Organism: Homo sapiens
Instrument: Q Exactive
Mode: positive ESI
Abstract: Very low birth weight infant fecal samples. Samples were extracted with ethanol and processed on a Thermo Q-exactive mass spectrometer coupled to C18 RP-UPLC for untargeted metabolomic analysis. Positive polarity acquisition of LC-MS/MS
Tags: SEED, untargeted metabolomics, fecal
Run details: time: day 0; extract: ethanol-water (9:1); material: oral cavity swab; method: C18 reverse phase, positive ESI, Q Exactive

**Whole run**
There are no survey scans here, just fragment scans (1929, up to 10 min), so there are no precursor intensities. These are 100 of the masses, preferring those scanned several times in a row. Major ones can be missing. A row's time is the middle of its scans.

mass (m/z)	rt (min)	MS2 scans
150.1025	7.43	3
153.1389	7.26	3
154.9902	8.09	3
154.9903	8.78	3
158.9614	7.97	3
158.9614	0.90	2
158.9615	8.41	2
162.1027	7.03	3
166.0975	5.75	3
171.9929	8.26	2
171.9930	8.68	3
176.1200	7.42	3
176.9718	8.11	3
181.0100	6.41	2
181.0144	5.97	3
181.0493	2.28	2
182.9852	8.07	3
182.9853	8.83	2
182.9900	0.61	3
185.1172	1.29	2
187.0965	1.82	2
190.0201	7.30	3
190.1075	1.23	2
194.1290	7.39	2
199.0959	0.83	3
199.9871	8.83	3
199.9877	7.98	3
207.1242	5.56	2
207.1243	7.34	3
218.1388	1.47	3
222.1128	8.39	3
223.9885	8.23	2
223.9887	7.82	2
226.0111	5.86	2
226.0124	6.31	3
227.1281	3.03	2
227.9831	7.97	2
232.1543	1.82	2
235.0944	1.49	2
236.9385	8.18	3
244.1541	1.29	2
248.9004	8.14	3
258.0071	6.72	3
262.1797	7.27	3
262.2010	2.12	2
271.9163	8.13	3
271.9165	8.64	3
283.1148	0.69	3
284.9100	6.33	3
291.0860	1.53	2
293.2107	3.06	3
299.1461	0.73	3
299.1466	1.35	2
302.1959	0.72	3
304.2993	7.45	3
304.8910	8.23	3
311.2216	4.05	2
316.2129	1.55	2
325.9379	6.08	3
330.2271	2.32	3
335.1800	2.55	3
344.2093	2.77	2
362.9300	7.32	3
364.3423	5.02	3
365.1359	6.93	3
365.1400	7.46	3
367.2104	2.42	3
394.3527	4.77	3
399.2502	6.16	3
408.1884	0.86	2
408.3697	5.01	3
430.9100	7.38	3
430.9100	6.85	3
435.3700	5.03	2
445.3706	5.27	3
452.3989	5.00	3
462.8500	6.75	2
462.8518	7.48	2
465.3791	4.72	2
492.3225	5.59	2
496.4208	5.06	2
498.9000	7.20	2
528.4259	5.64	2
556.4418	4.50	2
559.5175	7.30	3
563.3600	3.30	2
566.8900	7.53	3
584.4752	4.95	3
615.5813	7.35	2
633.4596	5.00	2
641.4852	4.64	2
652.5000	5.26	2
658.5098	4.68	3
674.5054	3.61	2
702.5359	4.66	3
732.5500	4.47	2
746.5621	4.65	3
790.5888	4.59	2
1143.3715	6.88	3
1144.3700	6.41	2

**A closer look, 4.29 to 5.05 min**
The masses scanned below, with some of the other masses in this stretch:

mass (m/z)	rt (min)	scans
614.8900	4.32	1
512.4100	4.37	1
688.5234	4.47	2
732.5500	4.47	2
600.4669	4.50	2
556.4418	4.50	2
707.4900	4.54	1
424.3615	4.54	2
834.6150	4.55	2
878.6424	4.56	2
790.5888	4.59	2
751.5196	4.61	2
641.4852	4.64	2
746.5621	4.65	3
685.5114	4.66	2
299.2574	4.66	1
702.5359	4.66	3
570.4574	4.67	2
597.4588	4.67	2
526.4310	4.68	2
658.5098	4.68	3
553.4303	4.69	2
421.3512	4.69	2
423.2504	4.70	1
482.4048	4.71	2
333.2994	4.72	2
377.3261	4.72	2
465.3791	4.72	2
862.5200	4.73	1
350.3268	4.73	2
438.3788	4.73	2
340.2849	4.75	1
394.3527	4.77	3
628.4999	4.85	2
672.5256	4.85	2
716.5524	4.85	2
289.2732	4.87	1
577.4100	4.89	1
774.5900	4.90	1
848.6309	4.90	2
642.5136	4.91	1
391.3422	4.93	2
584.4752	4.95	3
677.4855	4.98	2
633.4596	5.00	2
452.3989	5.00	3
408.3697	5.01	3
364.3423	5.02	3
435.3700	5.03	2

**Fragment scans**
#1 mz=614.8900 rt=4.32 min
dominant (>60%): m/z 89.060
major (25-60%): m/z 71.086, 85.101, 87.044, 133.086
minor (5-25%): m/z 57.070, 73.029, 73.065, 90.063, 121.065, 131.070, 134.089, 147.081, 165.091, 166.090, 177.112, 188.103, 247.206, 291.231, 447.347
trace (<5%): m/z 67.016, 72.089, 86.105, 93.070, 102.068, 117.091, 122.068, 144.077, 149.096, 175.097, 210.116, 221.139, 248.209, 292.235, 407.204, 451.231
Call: Fragments with one fitting formula: 89.060 C4H9O2+, 87.044 C4H7O2+, 85.101 C6H13+, 73.065 C4H9O+, 73.029 C3H5O2+, 71.086 C5H11+, 57.070 C4H9+.

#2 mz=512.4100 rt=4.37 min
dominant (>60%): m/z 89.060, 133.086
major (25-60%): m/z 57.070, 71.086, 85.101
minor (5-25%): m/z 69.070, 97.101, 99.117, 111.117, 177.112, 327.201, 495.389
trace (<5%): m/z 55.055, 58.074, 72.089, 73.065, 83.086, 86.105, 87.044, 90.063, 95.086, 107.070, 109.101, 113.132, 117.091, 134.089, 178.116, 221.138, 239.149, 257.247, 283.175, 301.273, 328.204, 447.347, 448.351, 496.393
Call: Level 4: C33H50O3 | [M+NH4]+.
Assigned peaks:
  m/z 57.070 C4H9+
  m/z 69.070 C5H9+
  m/z 71.086 C5H11+
  m/z 73.065 C4H9O+
  m/z 83.086 C6H11+
  m/z 85.101 C6H13+
  m/z 87.044 C4H7O2+
  m/z 97.101 C7H13+
  m/z 99.117 C7H15+
  m/z 111.117 C8H15+
  m/z 117.091 C6H13O2+

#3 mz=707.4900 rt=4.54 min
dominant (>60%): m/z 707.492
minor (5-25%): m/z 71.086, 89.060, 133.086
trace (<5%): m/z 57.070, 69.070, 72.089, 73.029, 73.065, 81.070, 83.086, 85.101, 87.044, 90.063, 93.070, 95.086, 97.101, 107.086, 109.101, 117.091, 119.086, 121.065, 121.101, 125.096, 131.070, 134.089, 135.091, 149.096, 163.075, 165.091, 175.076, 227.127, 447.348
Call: Ion C35H72NaO12+, likely [M+Na]+ of C35H72O12; structure open. Another ion of the same compound would help confirm this. Estimated probability 0.90.
Assigned peaks:
  m/z 57.070 C4H9+
  m/z 69.070 C5H9+
  m/z 71.086 C5H11+
  m/z 73.029 C3H5O2+
  m/z 73.065 C4H9O+
  m/z 81.070 C6H9+
  m/z 83.086 C6H11+
  m/z 85.101 C6H13+
  m/z 87.044 C4H7O2+
  m/z 89.060 C4H9O2+
  m/z 93.070 C7H9+
  m/z 95.086 C7H11+
  m/z 97.101 C7H13+
  m/z 107.086 C8H11+
  m/z 109.101 C8H13+
  m/z 117.091 C6H13O2+
  m/z 119.086 C9H11+
  m/z 121.065 C8H9O+
  m/z 121.101 C9H13+
  m/z 125.096 C8H13O+
  m/z 131.070 C6H11O3+
  m/z 133.086 C6H13O3+
  m/z 149.096 C10H13O+
  m/z 163.075 C10H11O2+
  m/z 175.076 C11H11O2+
  m/z 227.127 C12H19O4+
  m/z 707.492 C35H72NaO12+ (precursor)

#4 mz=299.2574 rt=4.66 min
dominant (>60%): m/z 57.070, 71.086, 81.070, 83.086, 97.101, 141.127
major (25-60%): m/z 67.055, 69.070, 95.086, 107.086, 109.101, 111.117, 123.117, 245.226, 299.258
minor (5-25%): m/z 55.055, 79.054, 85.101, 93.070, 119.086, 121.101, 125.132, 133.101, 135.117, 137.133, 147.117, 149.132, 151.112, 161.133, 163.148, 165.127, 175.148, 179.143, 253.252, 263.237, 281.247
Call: Ion formula C18H35O3+; adduct and structure open. Estimated probability 1.00.
Assigned peaks:
  m/z 55.055 C4H7+
  m/z 57.070 C4H9+
  m/z 67.055 C5H7+
  m/z 69.070 C5H9+
  m/z 71.086 C5H11+
  m/z 79.054 C6H7+
  m/z 81.070 C6H9+
  m/z 83.086 C6H11+
  m/z 85.101 C6H13+
  m/z 93.070 C7H9+
  m/z 95.086 C7H11+
  m/z 97.101 C7H13+
  m/z 107.086 C8H11+
  m/z 109.101 C8H13+
  m/z 111.117 C8H15+
  m/z 119.086 C9H11+
  m/z 121.101 C9H13+
  m/z 123.117 C9H15+
  m/z 125.132 C9H17+
  m/z 133.101 C10H13+
  m/z 135.117 C10H15+
  m/z 137.133 C10H17+
  m/z 141.127 C9H17O+
  m/z 147.117 C11H15+
  m/z 149.132 C11H17+
  m/z 151.112 C10H15O+
  m/z 161.133 C12H17+
  m/z 163.148 C12H19+
  m/z 245.226 C18H29+
  m/z 253.252 C17H33O+
  m/z 263.237 C18H31O+
  m/z 281.247 C18H33O2+
  m/z 299.258 C18H35O3+ (precursor)

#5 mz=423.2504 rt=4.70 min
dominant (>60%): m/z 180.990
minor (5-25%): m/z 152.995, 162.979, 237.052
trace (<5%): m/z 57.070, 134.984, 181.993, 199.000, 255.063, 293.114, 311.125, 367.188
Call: Tentatively dibutyl 2-dibutoxyphosphorylbutanedioate, CCCCOC(=O)CC(C(=O)OCCCC)P(=O)(OCCCC)OCCCC (C20H39O7P, [M+H]+). Estimated probability 0.63.
Assigned peaks:
  m/z 152.995 C3H6O5P+
  m/z 162.979 C4H4O5P+
  m/z 180.990 C4H6O6P+
  m/z 237.052 C8H14O6P+
Possible structures for C20H39O7P [M+H]+ (probability):
  dibutyl 2-dibutoxyphosphorylbutanedioate, CCCCOC(=O)CC(C(=O)OCCCC)P(=O)(OCCCC)OCCCC (63%)
  not listed (37%)

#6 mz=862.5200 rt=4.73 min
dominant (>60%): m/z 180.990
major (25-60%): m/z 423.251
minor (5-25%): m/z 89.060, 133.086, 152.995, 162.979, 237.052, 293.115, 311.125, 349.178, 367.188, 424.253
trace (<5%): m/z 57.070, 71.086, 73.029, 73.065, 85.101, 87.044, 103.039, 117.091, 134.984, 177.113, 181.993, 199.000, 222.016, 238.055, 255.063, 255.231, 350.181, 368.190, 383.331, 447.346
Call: Comes out with scan 5, and together they fit one molecule, C20H39O7P, as [M+H]+ there and [2M+NH4]+ here. That would make the ion C40H82NO14P2+.
Assigned peaks:
  m/z 57.070 C4H9+
  m/z 71.086 C5H11+
  m/z 89.060 C4H9O2+
  m/z 133.086 C6H13O3+
  m/z 152.995 C3H6O5P+
  m/z 162.979 C4H4O5P+
  m/z 180.990 C4H6O6P+
  m/z 237.052 C8H14O6P+
  m/z 293.115 C12H22O6P+
  m/z 311.125 C12H24O7P+
  m/z 349.178 C16H30O6P+
  m/z 367.188 C16H32O7P+

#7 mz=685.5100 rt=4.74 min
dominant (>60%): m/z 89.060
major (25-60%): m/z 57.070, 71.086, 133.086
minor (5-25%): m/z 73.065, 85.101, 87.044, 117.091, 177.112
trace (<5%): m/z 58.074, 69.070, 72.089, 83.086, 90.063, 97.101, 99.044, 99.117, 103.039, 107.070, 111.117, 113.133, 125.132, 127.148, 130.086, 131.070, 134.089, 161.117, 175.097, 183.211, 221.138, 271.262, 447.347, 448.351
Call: Ion C35H73O12+, likely [M+H]+ of C35H72O12; structure open. Estimated probability 0.99.
Assigned peaks:
  m/z 57.070 C4H9+
  m/z 71.086 C5H11+
  m/z 73.065 C4H9O+
  m/z 85.101 C6H13+
  m/z 87.044 C4H7O2+
  m/z 89.060 C4H9O2+
  m/z 117.091 C6H13O2+
  m/z 133.086 C6H13O3+
  m/z 177.112 C8H17O4+

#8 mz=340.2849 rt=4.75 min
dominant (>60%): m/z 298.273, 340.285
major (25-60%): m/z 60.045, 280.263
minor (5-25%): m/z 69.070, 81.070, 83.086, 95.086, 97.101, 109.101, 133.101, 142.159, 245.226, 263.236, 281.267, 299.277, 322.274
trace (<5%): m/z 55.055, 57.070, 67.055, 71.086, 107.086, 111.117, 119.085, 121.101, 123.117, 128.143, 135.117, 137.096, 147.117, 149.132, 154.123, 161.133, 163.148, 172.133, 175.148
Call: Ion C20H38NO3+, likely [M+H]+ of C20H37NO3; structure open. Estimated probability 0.80.
Assigned peaks:
  m/z 55.055 C4H7+
  m/z 57.070 C4H9+
  m/z 60.045 C2H6NO+
  m/z 67.055 C5H7+
  m/z 69.070 C5H9+
  m/z 81.070 C6H9+
  m/z 83.086 C6H11+
  m/z 95.086 C7H11+
  m/z 97.101 C7H13+
  m/z 109.101 C8H13+
  m/z 111.117 C8H15+
  m/z 121.101 C9H13+
  m/z 123.117 C9H15+
  m/z 128.143 C8H18N+
  m/z 133.101 C10H13+
  m/z 137.096 C9H13O+
  m/z 142.159 C9H20N+
  m/z 147.117 C11H15+
  m/z 154.123 C9H16NO+
  m/z 161.133 C12H17+
  m/z 172.133 C9H18NO2+
  m/z 245.226 C18H29+
  m/z 263.236 C18H31O+
  m/z 280.263 C18H34NO+
  m/z 298.273 C18H36NO2+
  m/z 322.274 C20H36NO2+
  m/z 340.285 C20H38NO3+ (precursor)

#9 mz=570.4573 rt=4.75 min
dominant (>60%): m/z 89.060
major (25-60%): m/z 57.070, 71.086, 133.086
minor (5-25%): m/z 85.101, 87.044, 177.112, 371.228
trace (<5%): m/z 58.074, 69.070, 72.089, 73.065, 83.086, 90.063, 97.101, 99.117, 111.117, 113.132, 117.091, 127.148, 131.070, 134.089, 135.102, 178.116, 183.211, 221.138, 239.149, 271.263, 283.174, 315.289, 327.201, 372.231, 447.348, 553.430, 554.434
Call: Tentatively CCCCCCCCCCCCCOCCOCCOCCOCCOCCOCCOCCOCCO or a related isomer (C29H60O9, [M+NH4]+). Estimated probability 0.52.
Assigned peaks:
  m/z 57.070 C4H9+
  m/z 71.086 C5H11+
  m/z 73.065 C4H9O+
  m/z 85.101 C6H13+
  m/z 87.044 C4H7O2+
  m/z 89.060 C4H9O2+
  m/z 99.117 C7H15+
  m/z 117.091 C6H13O2+
  m/z 133.086 C6H13O3+
  m/z 177.112 C8H17O4+
  m/z 371.228 C16H35O9+
Possible structures for C29H60O9 [M+NH4]+ (probability):
  CCCCCCCCCCCCCOCCOCCOCCOCCOCCOCCOCCOCCO (41%)
  CC(C)CCCCCCCCCCOCCOCCOCCOCCOCCOCCOCCOCCO (10%)
  not listed (49%)

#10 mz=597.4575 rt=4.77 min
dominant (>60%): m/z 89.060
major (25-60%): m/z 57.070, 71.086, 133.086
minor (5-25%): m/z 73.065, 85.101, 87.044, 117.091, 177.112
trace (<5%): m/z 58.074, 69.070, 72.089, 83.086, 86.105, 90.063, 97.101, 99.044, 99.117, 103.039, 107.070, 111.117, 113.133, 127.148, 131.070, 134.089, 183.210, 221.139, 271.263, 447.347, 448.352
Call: Ion C31H65O10+, likely [M+H]+ of C31H64O10; structure open. Estimated probability 0.99.
Assigned peaks:
  m/z 57.070 C4H9+
  m/z 71.086 C5H11+
  m/z 73.065 C4H9O+
  m/z 85.101 C6H13+
  m/z 87.044 C4H7O2+
  m/z 89.060 C4H9O2+
  m/z 117.091 C6H13O2+
  m/z 133.086 C6H13O3+
  m/z 177.112 C8H17O4+
Possible structures for C31H64O10 [M+H]+ (probability):
  CCCCCCCCCCCCCOCCOCCOCCOCCOCCOCCOCCOCCOCCO (29%)
  CC(C)CCCCCCCCCCOCCOCCOCCOCCOCCOCCOCCOCCOCCO (6%)
  CCCCCCCCCCC(C)COCCOCCOCCOCCOCCOCCOCCOCCOCCO (3%)
  not listed (62%)

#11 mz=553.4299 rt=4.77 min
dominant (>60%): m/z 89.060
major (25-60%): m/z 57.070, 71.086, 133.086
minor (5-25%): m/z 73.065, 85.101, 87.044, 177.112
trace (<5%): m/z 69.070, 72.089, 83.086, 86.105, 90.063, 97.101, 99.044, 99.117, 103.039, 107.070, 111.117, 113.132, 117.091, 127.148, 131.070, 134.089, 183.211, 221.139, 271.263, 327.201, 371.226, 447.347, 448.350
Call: Elutes with scan 9, and together they fit one molecule, C29H60O9, as [M+NH4]+ there and [M+H]+ here. So this ion is probably C29H61O9+.
Assigned peaks:
  m/z 57.070 C4H9+
  m/z 71.086 C5H11+
  m/z 73.065 C4H9O+
  m/z 85.101 C6H13+
  m/z 87.044 C4H7O2+
  m/z 89.060 C4H9O2+
  m/z 117.091 C6H13O2+
  m/z 133.086 C6H13O3+
  m/z 177.112 C8H17O4+

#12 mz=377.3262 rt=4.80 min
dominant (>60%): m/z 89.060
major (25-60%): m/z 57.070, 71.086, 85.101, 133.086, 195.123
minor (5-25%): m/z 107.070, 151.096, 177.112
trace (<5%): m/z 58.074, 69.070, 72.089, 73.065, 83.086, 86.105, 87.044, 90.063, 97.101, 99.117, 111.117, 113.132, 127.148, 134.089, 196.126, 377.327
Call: Tentatively 2-[2-[2-(2-tridecoxyethoxy)ethoxy]ethoxy]ethanol, CCCCCCCCCCCCCOCCOCCOCCOCCO or a related isomer (C21H44O5, [M+H]+). Estimated probability 0.58. Class: Organooxygen compounds.
Assigned peaks:
  m/z 57.070 C4H9+
  m/z 71.086 C5H11+
  m/z 85.101 C6H13+
  m/z 107.070 C4H11O3+
  m/z 151.096 C6H15O4+
  m/z 195.123 C8H19O5+
  m/z 377.327 C21H45O5+ (precursor)

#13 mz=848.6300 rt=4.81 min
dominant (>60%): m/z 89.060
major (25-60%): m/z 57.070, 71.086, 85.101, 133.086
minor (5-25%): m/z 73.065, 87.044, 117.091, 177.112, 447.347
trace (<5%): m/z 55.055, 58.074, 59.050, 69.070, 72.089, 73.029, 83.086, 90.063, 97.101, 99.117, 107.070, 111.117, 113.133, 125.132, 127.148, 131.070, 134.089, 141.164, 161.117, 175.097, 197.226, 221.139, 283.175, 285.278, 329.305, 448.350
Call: Ion C42H90NO15+, likely [M+NH4]+ of C42H86O15; structure open. Estimated probability 0.96.
Assigned peaks:
  m/z 57.070 C4H9+
  m/z 71.086 C5H11+
  m/z 73.065 C4H9O+
  m/z 83.086 C6H11+
  m/z 85.101 C6H13+
  m/z 87.044 C4H7O2+
  m/z 89.060 C4H9O2+
  m/z 117.091 C6H13O2+
  m/z 131.070 C6H11O3+
  m/z 133.086 C6H13O3+
  m/z 177.112 C8H17O4+
  m/z 447.347 C28H47O4+

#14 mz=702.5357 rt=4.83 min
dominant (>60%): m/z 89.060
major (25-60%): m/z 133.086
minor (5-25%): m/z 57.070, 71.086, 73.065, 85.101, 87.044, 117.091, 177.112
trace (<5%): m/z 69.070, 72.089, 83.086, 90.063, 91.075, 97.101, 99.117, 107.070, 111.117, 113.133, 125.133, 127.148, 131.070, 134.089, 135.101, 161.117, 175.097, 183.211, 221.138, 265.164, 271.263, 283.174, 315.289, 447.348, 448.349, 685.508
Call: Comes out with scan 7, and together they fit one molecule, C35H72O12, as [M+H]+ there and [M+NH4]+ here. The ion is then C35H76NO12+.
Assigned peaks:
  m/z 57.070 C4H9+
  m/z 71.086 C5H11+
  m/z 73.065 C4H9O+
  m/z 85.101 C6H13+
  m/z 87.044 C4H7O2+
  m/z 89.060 C4H9O2+
  m/z 117.091 C6H13O2+
  m/z 133.086 C6H13O3+
  m/z 177.112 C8H17O4+

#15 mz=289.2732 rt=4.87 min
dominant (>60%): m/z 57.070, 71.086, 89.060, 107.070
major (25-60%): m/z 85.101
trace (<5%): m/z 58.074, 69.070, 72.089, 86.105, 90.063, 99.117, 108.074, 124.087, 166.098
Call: Ion C17H37O3+, likely [M+H]+ of C17H36O3; structure open. Estimated probability 1.00.
Assigned peaks:
  m/z 57.070 C4H9+
  m/z 71.086 C5H11+
  m/z 85.101 C6H13+
  m/z 107.070 C4H11O3+
Possible structures for C17H36O3 [M+H]+ (probability):
  2-(2-tridecoxyethoxy)ethanol, CCCCCCCCCCCCCOCCOCCO (27%)
  not listed (73%)

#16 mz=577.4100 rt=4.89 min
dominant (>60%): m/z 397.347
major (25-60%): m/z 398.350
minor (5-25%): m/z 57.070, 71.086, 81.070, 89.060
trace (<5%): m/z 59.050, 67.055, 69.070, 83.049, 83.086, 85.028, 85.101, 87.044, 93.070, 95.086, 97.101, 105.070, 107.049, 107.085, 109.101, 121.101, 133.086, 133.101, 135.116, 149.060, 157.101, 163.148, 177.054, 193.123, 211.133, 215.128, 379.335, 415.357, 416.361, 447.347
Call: Ion C34H57O7+, likely [M+H]+ of C34H56O7; structure open. Estimated probability 0.96. Class: Steroids and steroid derivatives.
Assigned peaks:
  m/z 57.070 C4H9+
  m/z 71.086 C5H11+
  m/z 81.070 C6H9+
  m/z 95.086 C7H11+
  m/z 211.133 C12H19O3+
  m/z 397.347 C28H45O+
  m/z 415.357 C28H47O2+
Possible structures for C34H56O7 [M+H]+ (probability):
  CC(C)C(C)CCC(C)C1CCC2C3C(=O)C=C4CC(OC5OC(CO)C(O)C(O)C5O)CCC4(C)C3CCC12C (in silico) (11%)
  CC(C)C(C)CCC(C)C1CCC2C3CC=C4CC(OC5OC(CO)C(O)C(O)C5O)CCC4(C)C3C(=O)CC12C (4%)
  not listed (85%)

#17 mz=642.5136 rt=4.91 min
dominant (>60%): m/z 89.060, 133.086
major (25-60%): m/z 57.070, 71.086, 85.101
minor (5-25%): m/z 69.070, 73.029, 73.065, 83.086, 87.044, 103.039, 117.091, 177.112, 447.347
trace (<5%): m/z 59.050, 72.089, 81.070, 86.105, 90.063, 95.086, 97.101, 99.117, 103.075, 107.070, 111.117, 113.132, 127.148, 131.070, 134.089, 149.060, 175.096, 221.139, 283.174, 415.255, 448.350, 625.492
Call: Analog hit: Polidocanol | CCCCCCCCCCCCOCCOCCOCCOCCOCCOCCOCCOCCOCCO | [M+NH4]+ | delta +42.0470 | +C3H6. Formula C33H68O10, [M+NH4]+. Most simply C3H6 more (longer chain), position undetermined. The link is tentative.
Assigned peaks:
  m/z 57.070 C4H9+
  m/z 69.070 C5H9+
  m/z 71.086 C5H11+
  m/z 73.065 C4H9O+
  m/z 83.086 C6H11+
  m/z 85.101 C6H13+
  m/z 87.044 C4H7O2+
  m/z 89.060 C4H9O2+
  m/z 97.101 C7H13+
  m/z 99.117 C7H15+
  m/z 107.070 C4H11O3+
  m/z 111.117 C8H15+
  m/z 113.132 C8H17+
  m/z 117.091 C6H13O2+
  m/z 127.148 C9H19+
  m/z 131.070 C6H11O3+
  m/z 133.086 C6H13O3+
  m/z 175.096 C8H15O4+
  m/z 177.112 C8H17O4+
  m/z 221.139 C10H21O5+
  m/z 283.174 C12H27O7+
  m/z 415.255 C18H39O10+
  m/z 625.492 C33H69O10+

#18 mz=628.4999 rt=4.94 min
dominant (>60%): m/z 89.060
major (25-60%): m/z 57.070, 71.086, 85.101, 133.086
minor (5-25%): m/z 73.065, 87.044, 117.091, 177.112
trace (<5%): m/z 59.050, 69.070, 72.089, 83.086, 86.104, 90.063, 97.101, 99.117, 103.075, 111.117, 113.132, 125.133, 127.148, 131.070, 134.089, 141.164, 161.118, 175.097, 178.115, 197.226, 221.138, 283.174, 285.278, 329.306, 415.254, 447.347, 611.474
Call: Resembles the [M+NH4]+ spectrum of Polidocanol (CCCCCCCCCCCCOCCOCCOCCOCCOCCOCCOCCOCCOCCO, m/z 600.4681); the precursor differs by +C2H4. Formula C32H66O10, [M+NH4]+. Most simply C2H4 more (chain two carbons longer, or two methyls), position undetermined.
Assigned peaks:
  m/z 57.070 C4H9+
  m/z 69.070 C5H9+
  m/z 71.086 C5H11+
  m/z 73.065 C4H9O+
  m/z 83.086 C6H11+
  m/z 85.101 C6H13+
  m/z 87.044 C4H7O2+
  m/z 89.060 C4H9O2+
  m/z 97.101 C7H13+
  m/z 99.117 C7H15+
  m/z 111.117 C8H15+
  m/z 113.132 C8H17+
  m/z 117.091 C6H13O2+
  m/z 125.133 C9H17+
  m/z 127.148 C9H19+
  m/z 131.070 C6H11O3+
  m/z 133.086 C6H13O3+
  m/z 141.164 C10H21+
  m/z 161.118 C8H17O3+
  m/z 175.097 C8H15O4+
  m/z 177.112 C8H17O4+
  m/z 197.226 C14H29+
  m/z 221.138 C10H21O5+
  m/z 283.174 C12H27O7+
  m/z 285.278 C18H37O2+
  m/z 329.306 C20H41O3+
  m/z 415.254 C18H39O10+
  m/z 611.474 C32H67O10+

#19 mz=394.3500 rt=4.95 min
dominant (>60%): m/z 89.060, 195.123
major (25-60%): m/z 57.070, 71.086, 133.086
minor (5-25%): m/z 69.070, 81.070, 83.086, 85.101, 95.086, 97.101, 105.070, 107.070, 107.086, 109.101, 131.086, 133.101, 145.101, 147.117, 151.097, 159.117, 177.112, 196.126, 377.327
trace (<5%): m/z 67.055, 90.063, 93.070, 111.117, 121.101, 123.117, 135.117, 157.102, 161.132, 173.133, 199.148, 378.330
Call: Elutes with scan 12, and the two masses fit one molecule, C21H44O5, as [M+H]+ there and [M+NH4]+ here. So this ion is probably C21H48NO5+.
Assigned peaks:
  m/z 57.070 C4H9+
  m/z 69.070 C5H9+
  m/z 71.086 C5H11+
  m/z 81.070 C6H9+
  m/z 83.086 C6H11+
  m/z 85.101 C6H13+
  m/z 93.070 C7H9+
  m/z 95.086 C7H11+
  m/z 97.101 C7H13+
  m/z 105.070 C8H9+
  m/z 107.070 C4H11O3+
  m/z 107.086 C8H11+
  m/z 109.101 C8H13+
  m/z 111.117 C8H15+
  m/z 121.101 C9H13+
  m/z 131.086 C10H11+
  m/z 133.101 C10H13+
  m/z 145.101 C11H13+
  m/z 147.117 C11H15+
  m/z 151.097 C6H15O4+
  m/z 159.117 C12H15+
  m/z 173.133 C13H17+
  m/z 195.123 C8H19O5+
  m/z 377.327 C21H45O5+

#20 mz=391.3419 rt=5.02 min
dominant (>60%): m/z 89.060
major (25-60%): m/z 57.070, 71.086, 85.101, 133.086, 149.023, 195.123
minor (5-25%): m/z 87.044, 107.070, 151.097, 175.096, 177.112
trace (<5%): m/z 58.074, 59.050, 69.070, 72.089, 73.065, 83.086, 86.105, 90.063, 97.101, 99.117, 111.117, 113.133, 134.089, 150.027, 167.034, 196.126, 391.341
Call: Ion formula C22H47O5+; adduct and structure open. Estimated probability 1.00.
Assigned peaks:
  m/z 57.070 C4H9+
  m/z 71.086 C5H11+
  m/z 85.101 C6H13+
  m/z 87.044 C4H7O2+
  m/z 107.070 C4H11O3+
  m/z 151.097 C6H15O4+
  m/z 175.096 C8H15O4+
  m/z 195.123 C8H19O5+
  m/z 391.341 C22H47O5+ (precursor)

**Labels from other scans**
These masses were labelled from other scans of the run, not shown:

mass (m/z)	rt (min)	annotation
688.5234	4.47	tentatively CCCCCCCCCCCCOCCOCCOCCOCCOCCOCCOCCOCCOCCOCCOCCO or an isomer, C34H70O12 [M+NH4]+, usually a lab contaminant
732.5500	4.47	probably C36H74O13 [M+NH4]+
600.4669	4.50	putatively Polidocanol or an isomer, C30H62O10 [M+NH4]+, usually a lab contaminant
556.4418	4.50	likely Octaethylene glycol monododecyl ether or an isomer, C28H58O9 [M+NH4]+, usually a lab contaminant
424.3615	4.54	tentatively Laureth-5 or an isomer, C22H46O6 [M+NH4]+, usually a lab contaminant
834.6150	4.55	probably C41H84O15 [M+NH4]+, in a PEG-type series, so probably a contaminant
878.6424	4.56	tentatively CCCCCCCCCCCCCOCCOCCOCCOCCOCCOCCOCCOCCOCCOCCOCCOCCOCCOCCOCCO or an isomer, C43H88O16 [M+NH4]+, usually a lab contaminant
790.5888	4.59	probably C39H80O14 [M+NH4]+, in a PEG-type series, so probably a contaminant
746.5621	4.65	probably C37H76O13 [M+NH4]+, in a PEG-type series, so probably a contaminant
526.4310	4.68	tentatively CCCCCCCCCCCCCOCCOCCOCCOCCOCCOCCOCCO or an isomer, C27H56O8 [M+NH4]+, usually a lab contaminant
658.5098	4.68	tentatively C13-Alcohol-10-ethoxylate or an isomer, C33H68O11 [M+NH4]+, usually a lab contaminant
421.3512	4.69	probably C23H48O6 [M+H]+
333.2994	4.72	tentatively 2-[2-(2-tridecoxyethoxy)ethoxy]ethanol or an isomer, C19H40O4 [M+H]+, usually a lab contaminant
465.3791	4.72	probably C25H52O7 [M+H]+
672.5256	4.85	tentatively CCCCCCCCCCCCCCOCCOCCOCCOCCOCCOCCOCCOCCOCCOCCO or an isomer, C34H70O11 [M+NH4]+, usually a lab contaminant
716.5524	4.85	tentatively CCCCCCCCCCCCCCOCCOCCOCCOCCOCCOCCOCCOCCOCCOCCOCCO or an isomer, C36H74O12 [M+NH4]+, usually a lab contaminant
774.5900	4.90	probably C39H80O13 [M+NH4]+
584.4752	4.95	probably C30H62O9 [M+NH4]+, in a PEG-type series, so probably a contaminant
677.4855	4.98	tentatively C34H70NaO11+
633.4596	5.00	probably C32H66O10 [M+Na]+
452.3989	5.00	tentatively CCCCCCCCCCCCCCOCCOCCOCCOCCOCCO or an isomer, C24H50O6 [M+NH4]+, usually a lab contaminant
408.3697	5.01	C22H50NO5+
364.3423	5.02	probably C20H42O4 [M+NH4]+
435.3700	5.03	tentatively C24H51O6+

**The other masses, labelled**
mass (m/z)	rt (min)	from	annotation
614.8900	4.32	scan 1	unknown
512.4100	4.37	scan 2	probably C33H50O3 [M+NH4]+
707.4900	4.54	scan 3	probably C35H72O12 [M+Na]+
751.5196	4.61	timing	probably [M+Na]+ of the molecule that gives 746.5621 (C37H76O13), in a PEG-type series, so probably a contaminant
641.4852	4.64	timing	probably [M+H]+ of the molecule that gives 658.5098 (tentatively C13-Alcohol-10-ethoxylate or an isomer), usually a lab contaminant
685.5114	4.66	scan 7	probably C35H72O12 [M+H]+
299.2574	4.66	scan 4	C18H35O3+
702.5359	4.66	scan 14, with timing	probably [M+NH4]+ of the molecule that gives 685.5114 (C35H72O12)
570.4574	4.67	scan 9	tentatively CCCCCCCCCCCCCOCCOCCOCCOCCOCCOCCOCCOCCO or an isomer, C29H60O9 [M+NH4]+, usually a lab contaminant
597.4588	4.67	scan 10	probably C31H64O10 [M+H]+
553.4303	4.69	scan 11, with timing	probably [M+H]+ of the molecule that gives 570.4574 (tentatively CCCCCCCCCCCCCOCCOCCOCCOCCOCCOCCOCCOCCO or an isomer), usually a lab contaminant
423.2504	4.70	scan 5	tentatively dibutyl 2-dibutoxyphosphorylbutanedioate, C20H39O7P [M+H]+, usually a lab contaminant
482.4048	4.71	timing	probably [M+NH4]+ of the molecule that gives 465.3791 (C25H52O7)
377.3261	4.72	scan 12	tentatively 2-[2-[2-(2-tridecoxyethoxy)ethoxy]ethoxy]ethanol or an isomer, C21H44O5 [M+H]+, usually a lab contaminant
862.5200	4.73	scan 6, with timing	probably [2M+NH4]+ of the molecule that gives 423.2504 (tentatively dibutyl 2-dibutoxyphosphorylbutanedioate), usually a lab contaminant
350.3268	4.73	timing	probably [M+NH4]+ of the molecule that gives 333.2994 (tentatively 2-[2-(2-tridecoxyethoxy)ethoxy]ethanol or an isomer), usually a lab contaminant
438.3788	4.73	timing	probably [M+NH4]+ of the molecule that gives 421.3512 (C23H48O6)
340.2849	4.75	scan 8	probably C20H37NO3 [M+H]+
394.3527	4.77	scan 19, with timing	probably [M+NH4]+ of the molecule that gives 377.3261 (C21H44O5), usually a lab contaminant
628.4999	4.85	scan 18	probably C32H66O10 [M+NH4]+, in a PEG-type series, so probably a contaminant
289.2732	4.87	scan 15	probably C17H36O3 [M+H]+
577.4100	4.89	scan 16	probably C34H56O7 [M+H]+
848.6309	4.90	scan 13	probably C42H86O15 [M+NH4]+, in a PEG-type series, so probably a contaminant
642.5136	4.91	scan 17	probably C33H68O10 [M+NH4]+
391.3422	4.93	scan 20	C22H47O5+

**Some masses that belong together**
- At 4.65 min, 2 masses probably come from one molecule, C37H76O13, in a PEG-type series, so probably a contaminant: 746.5621 [M+NH4]+ and 751.5196 [M+Na]+.
- At 4.66 min, 2 masses probably come from one molecule, C35H72O12: 685.5114 [M+H]+ and 702.5359 [M+NH4]+.
- At 4.67 min, 2 masses probably come from one molecule, tentatively CCCCCCCCCCCCCOCCOCCOCCOCCOCCOCCOCCOCCO or an isomer (C29H60O9), usually a lab contaminant: 570.4574 [M+NH4]+ and 553.4303 [M+H]+.
- At 4.68 min, 2 masses probably come from one molecule, tentatively C13-Alcohol-10-ethoxylate or an isomer (C33H68O11), usually a lab contaminant: 658.5098 [M+NH4]+ and 641.4852 [M+H]+.
- At 4.69 min, 2 masses probably come from one molecule, C23H48O6: 421.3512 [M+H]+ and 438.3788 [M+NH4]+.
- At 4.70 min, 2 masses probably come from one molecule, tentatively dibutyl 2-dibutoxyphosphorylbutanedioate (C20H39O7P), usually a lab contaminant: 423.2504 [M+H]+ and 862.5200 [2M+NH4]+.
- At 4.72 min, 2 masses probably come from one molecule, tentatively 2-[2-(2-tridecoxyethoxy)ethoxy]ethanol or an isomer (C19H40O4), usually a lab contaminant: 333.2994 [M+H]+ and 350.3268 [M+NH4]+.
- At 4.72 min, 2 masses probably come from one molecule, tentatively 2-[2-[2-(2-tridecoxyethoxy)ethoxy]ethoxy]ethanol or an isomer (C21H44O5), usually a lab contaminant: 377.3261 [M+H]+ and 394.3527 [M+NH4]+.
- At 4.72 min, 2 masses probably come from one molecule, C25H52O7: 465.3791 [M+H]+ and 482.4048 [M+NH4]+.